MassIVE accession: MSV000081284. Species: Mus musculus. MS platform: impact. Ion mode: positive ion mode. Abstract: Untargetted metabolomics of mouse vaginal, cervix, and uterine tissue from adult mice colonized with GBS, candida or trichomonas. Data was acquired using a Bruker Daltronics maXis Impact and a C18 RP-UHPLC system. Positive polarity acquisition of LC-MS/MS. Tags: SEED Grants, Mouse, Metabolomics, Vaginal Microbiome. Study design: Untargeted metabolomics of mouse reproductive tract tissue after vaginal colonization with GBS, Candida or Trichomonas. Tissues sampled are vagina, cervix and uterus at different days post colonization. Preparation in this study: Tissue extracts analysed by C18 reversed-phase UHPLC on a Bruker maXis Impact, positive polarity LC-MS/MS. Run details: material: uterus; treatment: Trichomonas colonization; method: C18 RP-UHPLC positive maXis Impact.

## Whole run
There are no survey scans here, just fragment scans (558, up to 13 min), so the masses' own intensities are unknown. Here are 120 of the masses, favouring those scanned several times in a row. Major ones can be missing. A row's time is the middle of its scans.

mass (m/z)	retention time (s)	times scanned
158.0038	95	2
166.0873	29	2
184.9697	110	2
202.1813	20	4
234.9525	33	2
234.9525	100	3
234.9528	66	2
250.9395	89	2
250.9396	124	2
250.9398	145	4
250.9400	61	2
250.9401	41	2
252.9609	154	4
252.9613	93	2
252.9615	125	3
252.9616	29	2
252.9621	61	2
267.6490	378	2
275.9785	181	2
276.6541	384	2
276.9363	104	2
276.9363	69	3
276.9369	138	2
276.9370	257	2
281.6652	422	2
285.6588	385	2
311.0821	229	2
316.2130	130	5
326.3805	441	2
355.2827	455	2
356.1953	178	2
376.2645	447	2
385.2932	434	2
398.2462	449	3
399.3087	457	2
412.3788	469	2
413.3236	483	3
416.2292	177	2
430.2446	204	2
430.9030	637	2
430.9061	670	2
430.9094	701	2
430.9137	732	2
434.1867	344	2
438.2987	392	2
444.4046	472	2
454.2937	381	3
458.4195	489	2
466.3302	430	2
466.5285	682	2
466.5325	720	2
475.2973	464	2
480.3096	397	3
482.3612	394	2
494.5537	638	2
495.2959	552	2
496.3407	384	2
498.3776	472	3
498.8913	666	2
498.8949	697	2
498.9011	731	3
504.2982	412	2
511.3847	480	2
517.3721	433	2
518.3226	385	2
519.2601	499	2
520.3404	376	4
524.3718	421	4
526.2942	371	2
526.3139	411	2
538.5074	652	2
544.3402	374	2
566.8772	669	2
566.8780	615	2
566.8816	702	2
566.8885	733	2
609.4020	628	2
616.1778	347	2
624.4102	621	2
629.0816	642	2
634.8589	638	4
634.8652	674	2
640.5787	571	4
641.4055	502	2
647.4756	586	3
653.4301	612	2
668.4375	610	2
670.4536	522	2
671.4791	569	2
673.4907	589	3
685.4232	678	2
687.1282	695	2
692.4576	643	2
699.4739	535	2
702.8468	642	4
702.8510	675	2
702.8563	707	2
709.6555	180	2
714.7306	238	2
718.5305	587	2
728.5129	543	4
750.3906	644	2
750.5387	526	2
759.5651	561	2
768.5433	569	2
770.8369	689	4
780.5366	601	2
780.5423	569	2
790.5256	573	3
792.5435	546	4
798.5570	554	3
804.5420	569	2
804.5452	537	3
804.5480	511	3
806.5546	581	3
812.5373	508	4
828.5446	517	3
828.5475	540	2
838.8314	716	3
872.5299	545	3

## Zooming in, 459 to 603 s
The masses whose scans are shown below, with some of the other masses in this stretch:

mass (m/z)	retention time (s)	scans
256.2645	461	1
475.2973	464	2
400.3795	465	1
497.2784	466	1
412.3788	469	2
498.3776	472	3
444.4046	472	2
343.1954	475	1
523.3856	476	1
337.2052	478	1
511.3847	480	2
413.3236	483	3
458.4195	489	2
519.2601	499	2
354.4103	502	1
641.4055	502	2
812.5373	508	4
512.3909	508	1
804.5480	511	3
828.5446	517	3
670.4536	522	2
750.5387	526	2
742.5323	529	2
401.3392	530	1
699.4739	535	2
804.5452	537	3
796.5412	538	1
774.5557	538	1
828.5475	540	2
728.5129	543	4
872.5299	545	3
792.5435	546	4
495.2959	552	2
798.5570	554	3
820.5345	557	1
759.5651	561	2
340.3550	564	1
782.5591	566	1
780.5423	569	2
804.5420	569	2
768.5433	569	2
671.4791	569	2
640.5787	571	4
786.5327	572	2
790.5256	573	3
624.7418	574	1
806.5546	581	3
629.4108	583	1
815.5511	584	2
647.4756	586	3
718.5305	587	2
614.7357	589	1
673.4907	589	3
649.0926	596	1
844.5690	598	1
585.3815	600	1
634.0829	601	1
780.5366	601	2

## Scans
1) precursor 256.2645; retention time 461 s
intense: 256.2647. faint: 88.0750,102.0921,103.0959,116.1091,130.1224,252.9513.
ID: Likely Palmitamide, CCCCCCCCCCCCCCCC(N)=O or a close isomer (C16H33NO, [M+H]+). Class: Fatty Acyls.
Fragment ions:
m/z 88.0750 C4H10NO+
m/z 102.0921 C5H12NO+
m/z 130.1224 C7H16NO+
m/z 256.2647 C16H34NO+ (precursor)

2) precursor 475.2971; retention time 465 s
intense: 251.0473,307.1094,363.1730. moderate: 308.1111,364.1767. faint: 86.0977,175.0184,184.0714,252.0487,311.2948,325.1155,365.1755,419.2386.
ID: Ion C28H44O4P+, likely [M+H]+ of C28H43O4P; structure open. Class: Organic phosphoric acids and derivatives.
Fragment ions:
m/z 251.0473 C12H12O4P+
m/z 307.1094 C16H20O4P+
m/z 363.1730 C20H28O4P+
m/z 419.2386 C24H36O4P+ (C4H8 lost)

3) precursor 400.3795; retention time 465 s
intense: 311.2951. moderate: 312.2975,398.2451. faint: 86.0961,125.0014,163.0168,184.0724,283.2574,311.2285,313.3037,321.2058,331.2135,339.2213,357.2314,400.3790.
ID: Best ion formula, uncertain: C24H50NO3+. A better scan would help confirm this.
Candidates for C24H50NO3 [M]+, with the chance of each:
2-hydroxyethyl-dimethyl-(2-octadecanoyloxyethyl)azanium, CCCCCCCCCCCCCCCCCC(=O)OCC[N+](C)(C)CCO 0.33
none of these 0.67
Fragment ions:
m/z 311.2951 C20H39O2+ (C4H11NO lost)
m/z 400.3790 C24H50NO3+ (precursor)

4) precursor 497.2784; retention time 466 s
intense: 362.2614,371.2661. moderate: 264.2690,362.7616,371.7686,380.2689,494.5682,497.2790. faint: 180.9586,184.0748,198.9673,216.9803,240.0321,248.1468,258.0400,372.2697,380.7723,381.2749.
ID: Appears at about the same time as scan 2, and the two masses fit one molecule, C28H43O4P, as [M+H]+ there and [M+Na]+ here. Going by this scan only: [M+H]+ of C24H40N4O5S; best candidate, uncertain: Cc1c(C)c(S(=O)(=O)NC(N)=NCCCC(N)C(=O)OC(C)(C)C)c(C)c2c1OC(C)(C)CC2. A better scan would help confirm this.
Candidates for C24H40N4O5S [M+H]+, with the chance of each:
Cc1c(C)c(S(=O)(=O)NC(N)=NCCCC(N)C(=O)OC(C)(C)C)c(C)c2c1OC(C)(C)CC2 0.51
none of these 0.49
Fragment ions:
m/z 216.9803 C5H3N3O5S+•
m/z 248.1468 C15H22NS+
m/z 264.2690 C18H34N+
m/z 371.2661 C18H35N4O4+
m/z 380.2689 C21H36N2O4+•
m/z 497.2790 C24H41N4O5S+ (precursor)

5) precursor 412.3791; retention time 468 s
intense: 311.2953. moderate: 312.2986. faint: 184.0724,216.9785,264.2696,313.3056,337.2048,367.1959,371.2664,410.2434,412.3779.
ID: Best ion formula, uncertain: C25H50NO3+. This ion alone may not settle the call.
Fragment ions:
m/z 311.2953 C20H39O2+
m/z 412.3779 C25H50NO3+ (precursor)

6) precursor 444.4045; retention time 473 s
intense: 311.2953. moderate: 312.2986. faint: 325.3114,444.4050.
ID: Best ion formula, uncertain: C26H54NO4+.
Candidates for C26H54NO4 [M]+, with the chance of each:
CCCCCCCCCCCCCCCCCC(=O)OCC[N+](C)(C)CCOCCO (in silico) 0.11
none of these 0.89
Fragment ions:
m/z 311.2953 C20H39O2+
m/z 325.3114 C21H41O2+
m/z 444.4050 C26H54NO4+ (precursor)

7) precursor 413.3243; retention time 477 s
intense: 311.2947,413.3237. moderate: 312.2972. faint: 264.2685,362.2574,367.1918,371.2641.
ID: Formula candidates: C24H45O5+ 0.10.

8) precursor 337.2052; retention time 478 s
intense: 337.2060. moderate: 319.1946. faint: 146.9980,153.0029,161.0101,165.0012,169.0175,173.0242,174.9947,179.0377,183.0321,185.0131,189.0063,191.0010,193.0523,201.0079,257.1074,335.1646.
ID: Best ion formula, uncertain: C19H30ClN2O+. A better scan would help confirm this.

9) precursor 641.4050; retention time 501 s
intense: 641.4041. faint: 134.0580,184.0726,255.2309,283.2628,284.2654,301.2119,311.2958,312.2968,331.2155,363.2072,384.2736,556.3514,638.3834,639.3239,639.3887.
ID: Best ion formula, uncertain: C36H58NaO8+. A better scan would help confirm this.

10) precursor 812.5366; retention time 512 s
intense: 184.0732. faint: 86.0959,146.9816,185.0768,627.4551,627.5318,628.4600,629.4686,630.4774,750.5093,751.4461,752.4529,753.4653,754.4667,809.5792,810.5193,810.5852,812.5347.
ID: Best ion formula, uncertain: C42H80NNaO10P+. Class: Glycerophospholipids.
Fragment ions:
m/z 146.9816 C2H5NaO4P+
m/z 627.4551 C39H64O4P+
m/z 754.4667 C38H70NNaO10P+ (C4H10 lost)

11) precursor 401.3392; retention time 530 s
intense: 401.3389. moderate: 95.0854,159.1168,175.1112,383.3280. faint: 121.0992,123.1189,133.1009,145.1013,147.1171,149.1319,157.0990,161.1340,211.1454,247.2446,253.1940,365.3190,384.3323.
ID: Mass differences fit H2O to 383.3280, 2 H2O to 365.3190. Fragments with one fitting formula: 161.1340 C12H17+, 159.1168 C12H15+, 147.1171 C11H15+, 145.1013 C11H13+, 95.0854 C7H11+.

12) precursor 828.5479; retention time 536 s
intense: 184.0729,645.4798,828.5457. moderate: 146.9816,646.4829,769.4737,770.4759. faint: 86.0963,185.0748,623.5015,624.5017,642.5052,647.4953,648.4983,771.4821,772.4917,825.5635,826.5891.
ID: Mass differences fit C3H9N to 769.4737. Fragments with one fitting formula: 86.0963 C5H12N+.

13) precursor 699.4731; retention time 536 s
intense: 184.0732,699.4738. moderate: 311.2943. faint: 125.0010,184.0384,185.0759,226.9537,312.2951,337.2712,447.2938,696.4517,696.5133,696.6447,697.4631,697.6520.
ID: Best ion formula, uncertain: C37H68N2O8P+.
Fragment ions:
m/z 184.0732 C5H15NO4P+
m/z 311.2943 C20H39O2+
m/z 699.4738 C37H68N2O8P+ (precursor)

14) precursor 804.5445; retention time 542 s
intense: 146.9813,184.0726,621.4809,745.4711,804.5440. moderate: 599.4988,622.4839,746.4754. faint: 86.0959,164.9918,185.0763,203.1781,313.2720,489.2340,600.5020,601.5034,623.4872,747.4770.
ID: Mass differences fit C3H9N to 745.4711. Fragments with one fitting formula: 86.0959 C5H12N+.

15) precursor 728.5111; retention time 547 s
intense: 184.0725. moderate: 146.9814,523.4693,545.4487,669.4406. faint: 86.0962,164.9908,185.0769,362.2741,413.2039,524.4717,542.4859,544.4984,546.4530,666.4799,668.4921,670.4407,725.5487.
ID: Mass differences fit C3H9N to 669.4406. Fragments with one fitting formula: 86.0962 C5H12N+.

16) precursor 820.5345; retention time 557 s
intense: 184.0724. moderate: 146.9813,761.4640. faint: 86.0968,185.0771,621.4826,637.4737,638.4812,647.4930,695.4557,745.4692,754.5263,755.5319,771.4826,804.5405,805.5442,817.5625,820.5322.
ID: Mass differences fit C3H9N to 761.4640. Fragments with one fitting formula: 86.0968 C5H12N+.

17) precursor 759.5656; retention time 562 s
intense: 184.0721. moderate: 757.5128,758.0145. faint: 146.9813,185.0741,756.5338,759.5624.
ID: Best ion formula, uncertain: C41H80N2O8P+. This ion alone may not settle the call.

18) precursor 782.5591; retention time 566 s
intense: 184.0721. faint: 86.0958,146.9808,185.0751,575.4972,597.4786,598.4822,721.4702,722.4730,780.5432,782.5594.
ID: Best ion formula, uncertain: C42H80NNaO8P+. What was isolated is the M+2 isotope of that ion.

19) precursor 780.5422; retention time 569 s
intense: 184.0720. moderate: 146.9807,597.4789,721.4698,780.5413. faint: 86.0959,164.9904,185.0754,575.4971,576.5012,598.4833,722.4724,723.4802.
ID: Mass differences fit C3H9N to 721.4698. Fragments with one fitting formula: 86.0959 C5H12N+.

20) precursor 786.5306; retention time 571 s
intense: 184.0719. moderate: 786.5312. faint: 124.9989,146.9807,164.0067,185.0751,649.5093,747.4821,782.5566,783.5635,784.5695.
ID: Best ion formula, uncertain: C42H77NO10P+. A better scan would help confirm this.

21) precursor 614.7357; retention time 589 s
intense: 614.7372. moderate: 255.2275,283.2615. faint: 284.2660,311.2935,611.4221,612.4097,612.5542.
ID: Reads as inorganic or metal-containing ion. A better scan would help confirm this.

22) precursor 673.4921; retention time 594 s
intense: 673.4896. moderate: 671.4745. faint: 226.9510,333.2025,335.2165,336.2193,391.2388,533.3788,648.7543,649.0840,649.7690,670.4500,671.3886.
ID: Best ion formula, uncertain: C39H68NaO7+. What was isolated is the M+2 isotope of that ion.

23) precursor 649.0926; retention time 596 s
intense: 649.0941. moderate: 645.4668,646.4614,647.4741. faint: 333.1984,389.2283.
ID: Reads as inorganic or metal-containing ion. A better scan would help confirm this.

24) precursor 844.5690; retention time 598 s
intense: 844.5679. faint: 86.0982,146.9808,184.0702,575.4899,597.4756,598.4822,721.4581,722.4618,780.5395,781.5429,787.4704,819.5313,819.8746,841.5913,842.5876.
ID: Best ion formula, uncertain: C45H83NO11P+. A better scan would help confirm this.
Fragment ions:
m/z 146.9808 C3HNO6+•
m/z 575.4899 C33H67O7+
m/z 597.4756 C35H65O7+
m/z 721.4581 C36H68NO11P+•
m/z 780.5395 C40H79NO11P+ (C5H4 lost)
m/z 844.5679 C45H83NO11P+ (precursor)

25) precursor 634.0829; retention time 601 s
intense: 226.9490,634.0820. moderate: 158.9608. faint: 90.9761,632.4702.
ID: Reads as inorganic or metal-containing ion.

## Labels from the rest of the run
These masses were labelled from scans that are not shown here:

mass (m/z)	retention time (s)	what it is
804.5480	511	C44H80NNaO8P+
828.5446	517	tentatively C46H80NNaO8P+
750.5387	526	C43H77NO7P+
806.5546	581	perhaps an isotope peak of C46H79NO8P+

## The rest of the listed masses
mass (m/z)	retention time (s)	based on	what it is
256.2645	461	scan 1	likely Palmitamide or an isomer, C16H33NO [M+H]+, usually a lab contaminant
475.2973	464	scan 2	probably C28H43O4P [M+H]+
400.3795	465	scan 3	tentatively C24H50NO3+
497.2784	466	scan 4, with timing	tentatively Cc1c(C)c(S(=O)(=O)NC(N)=NCCCC(N)C(=O)OC(C)(C)C)c(C)c2c1OC(C)(C)CC2, C24H40N4O5S [M+H]+, though it may just be [M+Na]+ of the molecule that gives 475.2973 (C28H43O4P)
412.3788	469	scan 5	tentatively C25H50NO3+
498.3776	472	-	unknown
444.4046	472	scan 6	tentatively C26H54NO4+
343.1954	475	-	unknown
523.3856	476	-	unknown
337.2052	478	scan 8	tentatively C19H30ClN2O+
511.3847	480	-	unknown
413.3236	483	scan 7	unknown
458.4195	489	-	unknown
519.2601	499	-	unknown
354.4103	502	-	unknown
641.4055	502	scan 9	tentatively C36H58NaO8+
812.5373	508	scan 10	tentatively C42H80NNaO10P+
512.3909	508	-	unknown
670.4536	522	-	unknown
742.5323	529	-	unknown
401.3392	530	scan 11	unknown
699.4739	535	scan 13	tentatively C37H68N2O8P+
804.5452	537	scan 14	unknown
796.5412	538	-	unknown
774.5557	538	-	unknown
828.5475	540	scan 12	unknown
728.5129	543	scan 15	unknown
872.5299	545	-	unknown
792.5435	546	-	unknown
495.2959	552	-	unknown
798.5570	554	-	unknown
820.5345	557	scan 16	unknown
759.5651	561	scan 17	tentatively C41H80N2O8P+
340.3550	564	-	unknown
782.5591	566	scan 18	perhaps an isotope peak of C42H80NNaO8P+
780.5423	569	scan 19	unknown
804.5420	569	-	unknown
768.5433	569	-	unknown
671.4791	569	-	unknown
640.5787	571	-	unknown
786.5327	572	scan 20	tentatively C42H77NO10P+
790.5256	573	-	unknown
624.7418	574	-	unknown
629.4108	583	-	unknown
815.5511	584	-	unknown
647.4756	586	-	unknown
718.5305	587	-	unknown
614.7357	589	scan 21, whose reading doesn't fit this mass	unknown
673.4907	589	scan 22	perhaps an isotope peak of C39H68NaO7+
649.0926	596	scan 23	probably an inorganic or metal-containing ion
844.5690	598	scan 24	tentatively C45H83NO11P+
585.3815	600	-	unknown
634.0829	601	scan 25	probably an inorganic or metal-containing ion
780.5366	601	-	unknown